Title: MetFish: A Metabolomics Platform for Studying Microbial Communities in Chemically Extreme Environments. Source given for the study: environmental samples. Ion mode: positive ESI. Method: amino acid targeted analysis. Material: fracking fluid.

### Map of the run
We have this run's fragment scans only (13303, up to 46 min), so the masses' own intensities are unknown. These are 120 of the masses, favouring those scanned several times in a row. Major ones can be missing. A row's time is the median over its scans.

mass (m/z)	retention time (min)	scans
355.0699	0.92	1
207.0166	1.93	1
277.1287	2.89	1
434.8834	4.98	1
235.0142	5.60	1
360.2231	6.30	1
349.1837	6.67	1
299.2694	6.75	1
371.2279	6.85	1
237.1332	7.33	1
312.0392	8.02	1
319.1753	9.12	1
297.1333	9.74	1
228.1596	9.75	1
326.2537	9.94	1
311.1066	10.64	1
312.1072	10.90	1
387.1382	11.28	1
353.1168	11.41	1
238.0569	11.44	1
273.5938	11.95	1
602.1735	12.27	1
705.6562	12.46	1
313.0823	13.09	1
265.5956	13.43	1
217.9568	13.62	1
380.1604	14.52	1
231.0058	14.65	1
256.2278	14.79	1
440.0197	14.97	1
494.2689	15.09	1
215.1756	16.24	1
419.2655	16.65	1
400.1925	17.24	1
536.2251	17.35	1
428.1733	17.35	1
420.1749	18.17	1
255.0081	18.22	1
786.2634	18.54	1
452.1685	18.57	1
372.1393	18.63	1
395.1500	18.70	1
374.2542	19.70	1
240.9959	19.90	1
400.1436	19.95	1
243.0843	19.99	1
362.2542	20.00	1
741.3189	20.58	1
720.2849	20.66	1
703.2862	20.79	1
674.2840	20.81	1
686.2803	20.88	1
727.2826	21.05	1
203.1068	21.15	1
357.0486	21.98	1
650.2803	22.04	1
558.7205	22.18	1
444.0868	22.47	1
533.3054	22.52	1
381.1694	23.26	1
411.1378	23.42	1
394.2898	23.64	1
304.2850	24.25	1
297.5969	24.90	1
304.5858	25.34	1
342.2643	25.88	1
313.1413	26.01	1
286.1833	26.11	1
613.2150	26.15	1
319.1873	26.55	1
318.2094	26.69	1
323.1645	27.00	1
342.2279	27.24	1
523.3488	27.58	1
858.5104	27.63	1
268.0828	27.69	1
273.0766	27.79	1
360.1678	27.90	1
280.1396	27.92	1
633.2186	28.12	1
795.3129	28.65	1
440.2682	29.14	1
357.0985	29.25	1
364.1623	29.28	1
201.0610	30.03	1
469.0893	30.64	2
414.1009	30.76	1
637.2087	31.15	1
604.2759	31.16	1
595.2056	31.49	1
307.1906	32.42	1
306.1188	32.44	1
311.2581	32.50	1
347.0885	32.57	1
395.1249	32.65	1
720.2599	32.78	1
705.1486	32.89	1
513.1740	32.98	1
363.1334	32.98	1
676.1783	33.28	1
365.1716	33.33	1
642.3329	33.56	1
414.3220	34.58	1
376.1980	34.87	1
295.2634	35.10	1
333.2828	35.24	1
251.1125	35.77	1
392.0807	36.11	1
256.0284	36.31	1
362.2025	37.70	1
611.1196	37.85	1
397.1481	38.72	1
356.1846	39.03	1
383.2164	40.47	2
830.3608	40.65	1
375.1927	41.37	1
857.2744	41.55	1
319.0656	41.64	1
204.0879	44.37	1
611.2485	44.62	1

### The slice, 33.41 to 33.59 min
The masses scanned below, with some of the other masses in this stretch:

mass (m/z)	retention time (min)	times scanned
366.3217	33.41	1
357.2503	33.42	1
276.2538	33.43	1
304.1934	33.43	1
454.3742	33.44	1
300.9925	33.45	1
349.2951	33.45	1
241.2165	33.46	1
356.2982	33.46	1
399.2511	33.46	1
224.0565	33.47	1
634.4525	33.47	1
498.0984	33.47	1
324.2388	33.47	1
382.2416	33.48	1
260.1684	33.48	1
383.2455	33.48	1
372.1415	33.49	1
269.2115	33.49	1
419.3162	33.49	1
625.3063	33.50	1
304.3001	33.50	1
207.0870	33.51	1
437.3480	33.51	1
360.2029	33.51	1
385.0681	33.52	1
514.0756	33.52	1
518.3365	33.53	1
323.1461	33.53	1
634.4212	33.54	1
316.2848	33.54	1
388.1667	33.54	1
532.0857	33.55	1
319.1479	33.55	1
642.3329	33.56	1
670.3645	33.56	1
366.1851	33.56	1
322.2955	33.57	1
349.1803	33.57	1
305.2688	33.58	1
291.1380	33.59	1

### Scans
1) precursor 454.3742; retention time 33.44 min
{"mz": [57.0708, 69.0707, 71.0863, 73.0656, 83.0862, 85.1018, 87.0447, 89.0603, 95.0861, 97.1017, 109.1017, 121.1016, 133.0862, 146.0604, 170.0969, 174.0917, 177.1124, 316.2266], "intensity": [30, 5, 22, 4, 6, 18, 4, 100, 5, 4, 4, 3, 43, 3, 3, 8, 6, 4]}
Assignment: [M+NH4]+ of C23H48O7; a weak lead is CCCCCCCCCCCOCCOCCOCCOCCOCCOCCO or something close to it. Confidence 0.52. Likely class: Organooxygen compounds.
Assigned peaks:
- 57.0708 C4H9+
- 69.0707 C5H9+
- 71.0863 C5H11+
- 73.0656 C4H9O+
- 83.0862 C6H11+
- 85.1018 C6H13+
- 89.0603 C4H9O2+
- 95.0861 C7H11+
- 133.0862 C6H13O3+
- 177.1124 C8H17O4+
Chance of each structure for C23H48O7 [M+NH4]+:
- 37% CCCCCCCCCCCOCCOCCOCCOCCOCCOCCO
- 63% none of these

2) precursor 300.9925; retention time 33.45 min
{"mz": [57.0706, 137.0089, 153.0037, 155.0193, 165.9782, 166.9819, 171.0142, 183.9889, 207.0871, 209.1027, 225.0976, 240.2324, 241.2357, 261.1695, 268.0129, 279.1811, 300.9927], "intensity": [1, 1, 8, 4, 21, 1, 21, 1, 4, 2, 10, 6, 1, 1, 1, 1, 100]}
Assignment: C14H9N2S3+; most likely C14H8N2S3 as [M+H]+. No structure assigned. Confidence 0.94.
Assigned peaks:
- 165.9782 C7H4NS2+
- 300.9927 C14H9N2S3+ (precursor)
Chance of each structure for C14H8N2S3 [M+H]+:
- 18% 2-(1,3-benzothiazol-2-ylsulfanyl)-1,3-benzothiazole, c1ccc2sc(Sc3nc4ccccc4s3)nc2c1
- 15% 1-isothiocyanato-4-(4-isothiocyanatophenyl)sulfanylbenzene, S=C=Nc1ccc(Sc2ccc(N=C=S)cc2)cc1
- 3% 1-isothiocyanato-2-(2-isothiocyanatophenyl)sulfanylbenzene, S=C=Nc1ccccc1Sc1ccccc1N=C=S
- 64% none of these

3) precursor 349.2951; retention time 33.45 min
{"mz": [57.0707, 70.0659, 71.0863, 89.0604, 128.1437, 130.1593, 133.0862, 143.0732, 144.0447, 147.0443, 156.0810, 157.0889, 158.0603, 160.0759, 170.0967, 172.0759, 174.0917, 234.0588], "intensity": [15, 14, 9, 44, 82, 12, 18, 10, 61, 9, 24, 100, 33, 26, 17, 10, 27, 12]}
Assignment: By mass alone: 130.1593 C8H20N+, 128.1437 C8H18N+, 89.0604 C4H9O2+, 71.0863 C5H11+, 70.0659 C4H8N+, 57.0707 C4H9+.

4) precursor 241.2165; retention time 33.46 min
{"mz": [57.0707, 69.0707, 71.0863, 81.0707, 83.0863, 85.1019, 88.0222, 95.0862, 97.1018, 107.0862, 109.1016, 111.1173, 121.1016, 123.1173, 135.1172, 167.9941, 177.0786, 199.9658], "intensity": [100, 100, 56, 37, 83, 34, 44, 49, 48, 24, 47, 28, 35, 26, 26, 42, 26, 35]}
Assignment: The ion is C15H29O2+. Confidence 1.00.
Assigned peaks:
- 57.0707 C4H9+
- 69.0707 C5H9+
- 71.0863 C5H11+
- 81.0707 C6H9+
- 83.0863 C6H11+
- 85.1019 C6H13+
- 95.0862 C7H11+
- 97.1018 C7H13+
- 107.0862 C8H11+
- 109.1016 C8H13+
- 111.1173 C8H15+
- 121.1016 C9H13+
- 123.1173 C9H15+

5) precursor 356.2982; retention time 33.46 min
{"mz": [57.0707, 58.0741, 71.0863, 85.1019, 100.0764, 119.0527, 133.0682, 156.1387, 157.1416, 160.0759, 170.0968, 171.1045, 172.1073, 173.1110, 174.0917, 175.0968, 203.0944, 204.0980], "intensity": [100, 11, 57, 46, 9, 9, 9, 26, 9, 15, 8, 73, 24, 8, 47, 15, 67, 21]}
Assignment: By mass alone: 100.0764 C5H10NO+, 85.1019 C6H13+, 71.0863 C5H11+, 57.0707 C4H9+.

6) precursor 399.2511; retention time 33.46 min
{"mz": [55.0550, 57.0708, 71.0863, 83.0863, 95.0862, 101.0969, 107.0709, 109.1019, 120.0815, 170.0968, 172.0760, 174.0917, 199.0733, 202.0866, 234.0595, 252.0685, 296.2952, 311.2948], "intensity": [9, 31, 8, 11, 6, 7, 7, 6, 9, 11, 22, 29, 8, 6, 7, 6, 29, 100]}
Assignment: By mass alone: 120.0815 C8H10N+, 109.1019 C8H13+, 107.0709 C4H11O3+, 101.0969 C6H13O+, 95.0862 C7H11+, 83.0863 C6H11+, 71.0863 C5H11+, 57.0708 C4H9+, 55.0550 C4H7+.

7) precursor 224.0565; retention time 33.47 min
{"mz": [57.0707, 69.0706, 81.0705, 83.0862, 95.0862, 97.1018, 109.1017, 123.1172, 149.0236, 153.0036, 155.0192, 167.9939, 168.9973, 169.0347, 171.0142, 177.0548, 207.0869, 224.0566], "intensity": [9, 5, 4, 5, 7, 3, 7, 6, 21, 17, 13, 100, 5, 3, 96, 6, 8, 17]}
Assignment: Tentative composition C11H14NS2+. This spectrum alone may not be enough to confirm it. Some main peaks are unassigned, so the spectrum may be mixed.

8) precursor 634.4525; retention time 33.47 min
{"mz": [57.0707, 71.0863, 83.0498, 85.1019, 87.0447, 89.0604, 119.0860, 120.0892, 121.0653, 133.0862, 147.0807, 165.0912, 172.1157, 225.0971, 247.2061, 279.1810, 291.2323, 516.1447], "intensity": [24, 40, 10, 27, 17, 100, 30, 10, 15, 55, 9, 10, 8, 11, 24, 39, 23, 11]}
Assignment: [M+NH4]+ of C33H60O10, probably Nonoxynol-9, CCCCCCCCCc1ccc(OCCOCCOCCOCCOCCOCCOCCOCCOCCO)cc1. Confidence 0.78.
Assigned peaks:
- 57.0707 C4H9+
- 71.0863 C5H11+
- 83.0498 C5H7O+
- 85.1019 C6H13+
- 87.0447 C4H7O2+
- 89.0604 C4H9O2+
- 119.0860 C9H11+
- 121.0653 C8H9O+
- 133.0862 C6H13O3+
- 147.0807 C10H11O+
- 165.0912 C10H13O2+
- 225.0971 C8H17O7+
- 247.2061 C17H27O+
- 279.1810 C13H27O6+
- 291.2323 C19H31O2+
Chance of each structure for C33H60O10 [M+NH4]+:
- 78% Nonoxynol-9, CCCCCCCCCc1ccc(OCCOCCOCCOCCOCCOCCOCCOCCOCCO)cc1
- 6% CCCCCCCCCc1ccccc1OCCOCCOCCOCCOCCOCCOCCOCCOCCO
- 4% CCCCCCC(C)(C)c1ccc(OCCOCCOCCOCCOCCOCCOCCOCCOCCO)cc1
- 12% none of these

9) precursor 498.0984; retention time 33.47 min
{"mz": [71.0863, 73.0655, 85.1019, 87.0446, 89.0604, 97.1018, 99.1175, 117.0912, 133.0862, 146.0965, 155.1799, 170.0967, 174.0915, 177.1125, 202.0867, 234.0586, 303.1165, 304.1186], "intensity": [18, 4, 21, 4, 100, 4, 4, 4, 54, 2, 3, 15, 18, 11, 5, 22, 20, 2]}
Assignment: By mass alone: 89.0604 C4H9O2+, 85.1019 C6H13+, 71.0863 C5H11+.

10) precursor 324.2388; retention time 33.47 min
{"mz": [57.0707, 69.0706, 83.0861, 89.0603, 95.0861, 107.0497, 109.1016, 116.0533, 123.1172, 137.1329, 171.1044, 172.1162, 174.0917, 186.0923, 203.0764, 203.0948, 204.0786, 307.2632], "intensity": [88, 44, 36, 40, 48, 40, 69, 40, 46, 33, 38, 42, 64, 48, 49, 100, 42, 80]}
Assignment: By mass alone: 123.1172 C9H15+, 109.1016 C8H13+, 107.0497 C7H7O+, 95.0861 C7H11+, 89.0603 C4H9O2+, 83.0861 C6H11+, 69.0706 C5H9+, 57.0707 C4H9+.

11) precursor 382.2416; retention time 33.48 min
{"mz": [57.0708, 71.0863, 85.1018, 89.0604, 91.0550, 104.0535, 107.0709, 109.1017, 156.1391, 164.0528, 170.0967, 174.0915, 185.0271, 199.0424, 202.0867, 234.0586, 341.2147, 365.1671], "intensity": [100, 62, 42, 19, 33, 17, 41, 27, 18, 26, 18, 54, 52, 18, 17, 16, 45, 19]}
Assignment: Tentative composition C21H36NO3S+. Confidence 0.72.
Assigned peaks:
- 57.0708 C4H9+
- 71.0863 C5H11+
- 85.1018 C6H13+
- 91.0550 C7H7+
- 107.0709 C4H11O3+
- 109.1017 C8H13+
- 156.1391 C9H18NO+
- 164.0528 C9H10NS+
- 185.0271 C8H9O3S+
- 202.0867 C12H12NO2+

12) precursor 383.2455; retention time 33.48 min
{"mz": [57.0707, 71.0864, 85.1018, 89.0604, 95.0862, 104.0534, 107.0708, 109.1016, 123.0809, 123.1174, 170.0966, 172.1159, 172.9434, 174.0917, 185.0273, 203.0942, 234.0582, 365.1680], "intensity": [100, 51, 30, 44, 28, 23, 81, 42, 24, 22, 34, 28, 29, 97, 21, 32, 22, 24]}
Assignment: Tentative composition C21H36NO3S+. What was isolated is the M+1 isotope of that ion. Confidence 0.68.

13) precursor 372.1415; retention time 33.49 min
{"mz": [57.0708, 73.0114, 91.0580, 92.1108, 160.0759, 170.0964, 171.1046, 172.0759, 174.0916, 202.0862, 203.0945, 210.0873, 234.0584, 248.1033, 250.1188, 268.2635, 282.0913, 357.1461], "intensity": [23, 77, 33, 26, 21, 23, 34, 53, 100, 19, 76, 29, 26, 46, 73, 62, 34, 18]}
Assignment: By mass alone: 57.0708 C4H9+.

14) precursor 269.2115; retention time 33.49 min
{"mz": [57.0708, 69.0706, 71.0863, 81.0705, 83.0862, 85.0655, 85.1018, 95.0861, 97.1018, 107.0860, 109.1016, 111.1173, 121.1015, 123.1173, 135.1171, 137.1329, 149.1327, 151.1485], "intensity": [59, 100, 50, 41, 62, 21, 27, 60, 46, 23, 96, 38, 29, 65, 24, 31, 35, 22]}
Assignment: The ion is C16H29O3+. Confidence 0.99.
Assigned peaks:
- 57.0708 C4H9+
- 69.0706 C5H9+
- 71.0863 C5H11+
- 81.0705 C6H9+
- 83.0862 C6H11+
- 85.0655 C5H9O+
- 85.1018 C6H13+
- 95.0861 C7H11+
- 97.1018 C7H13+
- 107.0860 C8H11+
- 109.1016 C8H13+
- 111.1173 C8H15+
- 121.1015 C9H13+
- 123.1173 C9H15+
- 135.1171 C10H15+
- 137.1329 C10H17+
- 149.1327 C11H17+
- 151.1485 C11H19+

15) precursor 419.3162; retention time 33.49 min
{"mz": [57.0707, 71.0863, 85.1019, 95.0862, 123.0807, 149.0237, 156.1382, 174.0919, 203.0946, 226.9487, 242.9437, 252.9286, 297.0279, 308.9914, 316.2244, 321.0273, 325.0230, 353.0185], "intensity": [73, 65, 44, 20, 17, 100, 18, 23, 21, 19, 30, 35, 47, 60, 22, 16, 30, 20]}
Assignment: The ion is C26H43O4+. Some main peaks are unassigned, so the spectrum may be mixed.

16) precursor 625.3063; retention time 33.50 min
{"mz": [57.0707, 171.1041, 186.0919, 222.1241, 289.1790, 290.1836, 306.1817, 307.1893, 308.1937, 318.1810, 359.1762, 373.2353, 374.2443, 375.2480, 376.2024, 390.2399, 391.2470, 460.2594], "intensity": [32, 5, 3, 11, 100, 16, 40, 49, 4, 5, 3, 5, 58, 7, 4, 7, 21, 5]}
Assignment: Tentative composition C33H45N4O6S+. Confidence 0.76.
Assigned peaks:
- 57.0707 C4H9+
- 222.1241 C11H16N3O2+
- 289.1790 C16H23N3O2+•
- 306.1817 C16H24N3O3+
- 307.1893 C16H25N3O3+•
- 373.2353 C18H33N2O6+
- 374.2443 C21H32N3O3+
- 390.2399 C21H32N3O4+
- 391.2470 C27H35S+

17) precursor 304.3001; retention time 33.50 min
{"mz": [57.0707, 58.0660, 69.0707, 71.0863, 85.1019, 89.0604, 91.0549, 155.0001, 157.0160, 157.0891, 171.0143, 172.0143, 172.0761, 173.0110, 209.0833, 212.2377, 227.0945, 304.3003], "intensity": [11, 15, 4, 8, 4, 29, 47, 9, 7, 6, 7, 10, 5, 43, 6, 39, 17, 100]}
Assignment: The ion is C21H38N+.

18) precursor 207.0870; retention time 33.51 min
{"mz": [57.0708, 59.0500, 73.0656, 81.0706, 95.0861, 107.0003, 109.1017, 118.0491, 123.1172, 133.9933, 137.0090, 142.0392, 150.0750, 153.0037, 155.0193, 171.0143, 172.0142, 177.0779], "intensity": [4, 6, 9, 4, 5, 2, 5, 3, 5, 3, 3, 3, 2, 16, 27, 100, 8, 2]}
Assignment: By mass alone: 73.0656 C4H9O+, 59.0500 C3H7O+.

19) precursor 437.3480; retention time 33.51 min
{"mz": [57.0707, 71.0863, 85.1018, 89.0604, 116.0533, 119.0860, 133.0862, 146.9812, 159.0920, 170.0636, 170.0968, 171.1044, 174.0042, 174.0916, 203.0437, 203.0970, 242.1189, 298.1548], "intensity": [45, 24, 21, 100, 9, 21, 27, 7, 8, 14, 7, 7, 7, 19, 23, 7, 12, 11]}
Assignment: Appears at about the same time as scan 1, and the two masses fit one molecule, C23H48O7, as [M+NH4]+ there and [M+H]+ here. That would make the ion C23H49O7+.
Assigned peaks:
- 57.0707 C4H9+
- 71.0863 C5H11+
- 85.1018 C6H13+
- 89.0604 C4H9O2+
- 119.0860 C9H11+
- 133.0862 C6H13O3+

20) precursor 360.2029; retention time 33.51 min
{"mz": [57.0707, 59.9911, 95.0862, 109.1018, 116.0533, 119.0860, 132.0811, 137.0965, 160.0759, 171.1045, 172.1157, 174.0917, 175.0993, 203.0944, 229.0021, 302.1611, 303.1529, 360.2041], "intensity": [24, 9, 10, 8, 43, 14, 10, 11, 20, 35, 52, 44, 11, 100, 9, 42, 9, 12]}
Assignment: By mass alone: 132.0811 C9H10N+, 119.0860 C9H11+, 109.1018 C8H13+, 95.0862 C7H11+, 57.0707 C4H9+.

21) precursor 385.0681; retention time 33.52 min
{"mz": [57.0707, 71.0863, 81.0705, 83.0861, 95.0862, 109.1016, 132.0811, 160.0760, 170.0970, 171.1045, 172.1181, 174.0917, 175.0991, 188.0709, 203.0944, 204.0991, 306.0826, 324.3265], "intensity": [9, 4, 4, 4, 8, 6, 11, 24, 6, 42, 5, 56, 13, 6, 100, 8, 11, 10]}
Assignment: Candidate ion formulas, none certain: C19H17N2O3S2+, score 0.54; C18H13N2O8+, score 0.10. Top candidate: [M+H]+ of C19H16N2O3S2. If C19H17N2O3S2+: peaks explained: 188.0709 C11H10NO2+, 160.0760 C10H10NO+, 132.0811 C9H10N+, 95.0862 C7H11+, 81.0705 C6H9+, 57.0707 C4H9+.

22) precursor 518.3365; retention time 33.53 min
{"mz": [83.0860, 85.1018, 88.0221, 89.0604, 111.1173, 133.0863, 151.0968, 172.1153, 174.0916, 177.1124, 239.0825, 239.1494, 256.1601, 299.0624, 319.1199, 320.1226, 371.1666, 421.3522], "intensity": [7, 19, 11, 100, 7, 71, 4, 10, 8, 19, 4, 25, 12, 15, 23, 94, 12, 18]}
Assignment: By mass alone: 111.1173 C8H15+, 89.0604 C4H9O2+, 85.1018 C6H13+, 83.0860 C6H11+.

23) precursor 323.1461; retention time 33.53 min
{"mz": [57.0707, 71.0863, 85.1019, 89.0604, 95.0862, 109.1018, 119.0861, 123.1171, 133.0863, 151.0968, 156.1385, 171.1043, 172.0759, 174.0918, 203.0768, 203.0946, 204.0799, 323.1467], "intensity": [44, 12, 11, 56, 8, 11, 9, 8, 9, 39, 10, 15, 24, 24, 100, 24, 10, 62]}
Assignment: Tentative composition C15H24NaO6+. This spectrum alone may not be enough to confirm it.

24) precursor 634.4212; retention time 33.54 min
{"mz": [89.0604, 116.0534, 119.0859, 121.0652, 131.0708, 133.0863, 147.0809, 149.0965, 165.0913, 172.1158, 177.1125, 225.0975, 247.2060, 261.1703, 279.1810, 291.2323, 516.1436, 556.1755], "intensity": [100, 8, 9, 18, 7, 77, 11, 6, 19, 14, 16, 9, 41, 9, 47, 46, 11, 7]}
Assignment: By mass alone: 131.0708 C6H11O3+, 121.0652 C8H9O+, 119.0859 C9H11+, 89.0604 C4H9O2+.

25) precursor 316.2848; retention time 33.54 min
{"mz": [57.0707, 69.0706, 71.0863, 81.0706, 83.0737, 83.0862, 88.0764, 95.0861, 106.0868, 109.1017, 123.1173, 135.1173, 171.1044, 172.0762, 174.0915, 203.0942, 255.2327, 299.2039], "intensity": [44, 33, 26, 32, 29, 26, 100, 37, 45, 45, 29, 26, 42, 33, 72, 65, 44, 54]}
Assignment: Tentative composition C18H38NO3+. Confidence 0.85.
Assigned peaks:
- 57.0707 C4H9+
- 69.0706 C5H9+
- 71.0863 C5H11+
- 81.0706 C6H9+
- 83.0862 C6H11+
- 95.0861 C7H11+
- 109.1017 C8H13+
- 123.1173 C9H15+
- 135.1173 C10H15+
- 255.2327 C16H31O2+ loss of C2H7NO

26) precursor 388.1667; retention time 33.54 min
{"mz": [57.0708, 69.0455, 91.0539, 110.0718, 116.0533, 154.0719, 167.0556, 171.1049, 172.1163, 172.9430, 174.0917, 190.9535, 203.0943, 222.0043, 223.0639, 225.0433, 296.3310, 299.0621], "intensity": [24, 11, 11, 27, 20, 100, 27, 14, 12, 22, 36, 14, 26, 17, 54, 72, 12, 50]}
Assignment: By mass alone: 110.0718 C5H8N3+, 69.0455 C3H5N2+, 57.0708 C4H9+.

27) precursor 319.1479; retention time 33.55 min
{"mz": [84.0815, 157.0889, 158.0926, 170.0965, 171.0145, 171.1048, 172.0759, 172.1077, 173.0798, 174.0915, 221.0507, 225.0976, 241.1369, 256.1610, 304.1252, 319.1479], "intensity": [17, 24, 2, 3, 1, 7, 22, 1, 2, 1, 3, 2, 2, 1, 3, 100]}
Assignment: [M+H]+ of C17H22N2O2S, probably N,N-dimethyl-5-piperidin-1-ylsulfonylnaphthalen-1-amine, CN(C)c1cccc2c(S(=O)(=O)N3CCCCC3)cccc12. Confidence 0.74. Likely class: Naphthalenes.
Assigned peaks:
- 84.0815 C5H10N+ tetrahydropyridinium (piperidine type)
- 157.0889 C11H11N+•
- 172.0759 C11H10NO+
- 221.0507 C11H11NO2S+•
- 304.1252 C16H20N2O2S+•
- 319.1479 C17H23N2O2S+ (precursor)
Chance of each structure for C17H22N2O2S [M+H]+:
- 74% N,N-dimethyl-5-piperidin-1-ylsulfonylnaphthalen-1-amine, CN(C)c1cccc2c(S(=O)(=O)N3CCCCC3)cccc12
- 26% none of these

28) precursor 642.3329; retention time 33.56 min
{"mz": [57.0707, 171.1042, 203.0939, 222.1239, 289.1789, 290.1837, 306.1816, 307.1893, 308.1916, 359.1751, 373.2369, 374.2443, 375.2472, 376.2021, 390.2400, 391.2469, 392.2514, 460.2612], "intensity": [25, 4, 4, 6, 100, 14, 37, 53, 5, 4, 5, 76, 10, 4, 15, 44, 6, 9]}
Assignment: Tentative composition C33H48N5O6S+. Another ion of the same compound would help confirm this. Confidence 0.72.
Assigned peaks:
- 57.0707 C4H9+
- 203.0939 C10H11N4O+
- 222.1239 C11H16N3O2+
- 289.1789 C16H23N3O2+•
- 306.1816 C16H24N3O3+
- 307.1893 C16H25N3O3+•
- 374.2443 C21H32N3O3+
- 376.2021 C15H30N5O4S+
- 390.2400 C21H32N3O4+
- 391.2469 C27H35S+

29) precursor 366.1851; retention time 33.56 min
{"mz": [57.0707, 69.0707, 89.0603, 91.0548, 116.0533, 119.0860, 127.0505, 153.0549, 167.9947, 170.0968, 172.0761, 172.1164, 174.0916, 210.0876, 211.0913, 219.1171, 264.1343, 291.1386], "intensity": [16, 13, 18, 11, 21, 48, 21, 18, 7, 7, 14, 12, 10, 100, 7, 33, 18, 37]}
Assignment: By mass alone: 127.0505 C5H7N2O2+, 119.0860 C9H11+, 91.0548 C7H7+, 89.0603 C4H9O2+, 69.0707 C5H9+, 57.0707 C4H9+.

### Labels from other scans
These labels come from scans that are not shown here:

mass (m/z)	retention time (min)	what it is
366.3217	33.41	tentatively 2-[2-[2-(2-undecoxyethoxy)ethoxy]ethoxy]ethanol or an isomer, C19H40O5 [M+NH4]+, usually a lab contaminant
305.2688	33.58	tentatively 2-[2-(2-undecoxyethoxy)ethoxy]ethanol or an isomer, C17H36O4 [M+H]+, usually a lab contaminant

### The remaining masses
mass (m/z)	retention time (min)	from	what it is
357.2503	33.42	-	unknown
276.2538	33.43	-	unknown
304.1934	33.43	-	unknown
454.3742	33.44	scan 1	tentatively CCCCCCCCCCCOCCOCCOCCOCCOCCOCCO or an isomer, C23H48O7 [M+NH4]+, usually a lab contaminant
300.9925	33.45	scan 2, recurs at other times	probably C14H8N2S3 [M+H]+ (perhaps background, or a peak's tail)
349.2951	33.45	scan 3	unknown
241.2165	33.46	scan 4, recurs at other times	C15H29O2+ (perhaps background, or a peak's tail)
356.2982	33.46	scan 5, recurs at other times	unknown (perhaps background, or a peak's tail)
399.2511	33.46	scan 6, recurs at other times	unknown (perhaps background, or a peak's tail)
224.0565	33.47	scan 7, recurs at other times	tentatively C11H14NS2+ (the spectrum may be mixed) (perhaps background, or a peak's tail)
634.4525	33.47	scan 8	likely Nonoxynol-9, C33H60O10 [M+NH4]+, usually a lab contaminant
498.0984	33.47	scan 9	unknown
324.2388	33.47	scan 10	unknown
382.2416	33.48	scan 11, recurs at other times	tentatively C21H36NO3S+ (perhaps background, or a peak's tail)
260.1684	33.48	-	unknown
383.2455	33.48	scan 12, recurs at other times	perhaps an isotope peak of C21H36NO3S+ (perhaps background, or a peak's tail)
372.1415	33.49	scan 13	unknown
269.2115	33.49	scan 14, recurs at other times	C16H29O3+ (perhaps background, or a peak's tail)
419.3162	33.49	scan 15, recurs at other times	probably C26H43O4+ (the spectrum may be mixed) (perhaps background, or a peak's tail)
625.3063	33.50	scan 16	tentatively C33H45N4O6S+
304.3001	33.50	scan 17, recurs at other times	probably C21H38N+ (perhaps background, or a peak's tail)
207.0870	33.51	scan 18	unknown
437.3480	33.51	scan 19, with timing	probably [M+H]+ of the molecule that gives 454.3742 (tentatively CCCCCCCCCCCOCCOCCOCCOCCOCCOCCO or an isomer), usually a lab contaminant
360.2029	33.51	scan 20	unknown
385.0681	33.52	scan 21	unknown
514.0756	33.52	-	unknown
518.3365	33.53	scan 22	unknown
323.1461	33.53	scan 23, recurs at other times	tentatively C15H24NaO6+ (perhaps background, or a peak's tail)
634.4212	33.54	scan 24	unknown
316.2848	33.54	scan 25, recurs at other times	tentatively C18H38NO3+ (perhaps background, or a peak's tail)
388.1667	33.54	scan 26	unknown
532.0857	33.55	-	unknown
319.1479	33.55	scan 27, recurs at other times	likely N,N-dimethyl-5-piperidin-1-ylsulfonylnaphthalen-1-amine, C17H22N2O2S [M+H]+ (perhaps background, or a peak's tail)
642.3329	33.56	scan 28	tentatively C33H48N5O6S+
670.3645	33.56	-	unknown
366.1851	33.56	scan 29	unknown
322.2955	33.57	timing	probably [M+NH4]+ of the molecule that gives 305.2688 (tentatively 2-[2-(2-undecoxyethoxy)ethoxy]ethanol or an isomer), usually a lab contaminant
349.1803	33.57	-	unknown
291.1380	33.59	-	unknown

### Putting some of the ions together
- At 33.44 min, 2 masses probably come from one molecule, tentatively CCCCCCCCCCCOCCOCCOCCOCCOCCOCCO or an isomer (C23H48O7), usually a lab contaminant: 454.3742 [M+NH4]+ and 437.3480 [M+H]+.
- At 33.58 min, 2 masses probably come from one molecule, tentatively 2-[2-(2-undecoxyethoxy)ethoxy]ethanol or an isomer (C17H36O4), usually a lab contaminant: 305.2688 [M+H]+ and 322.2955 [M+NH4]+.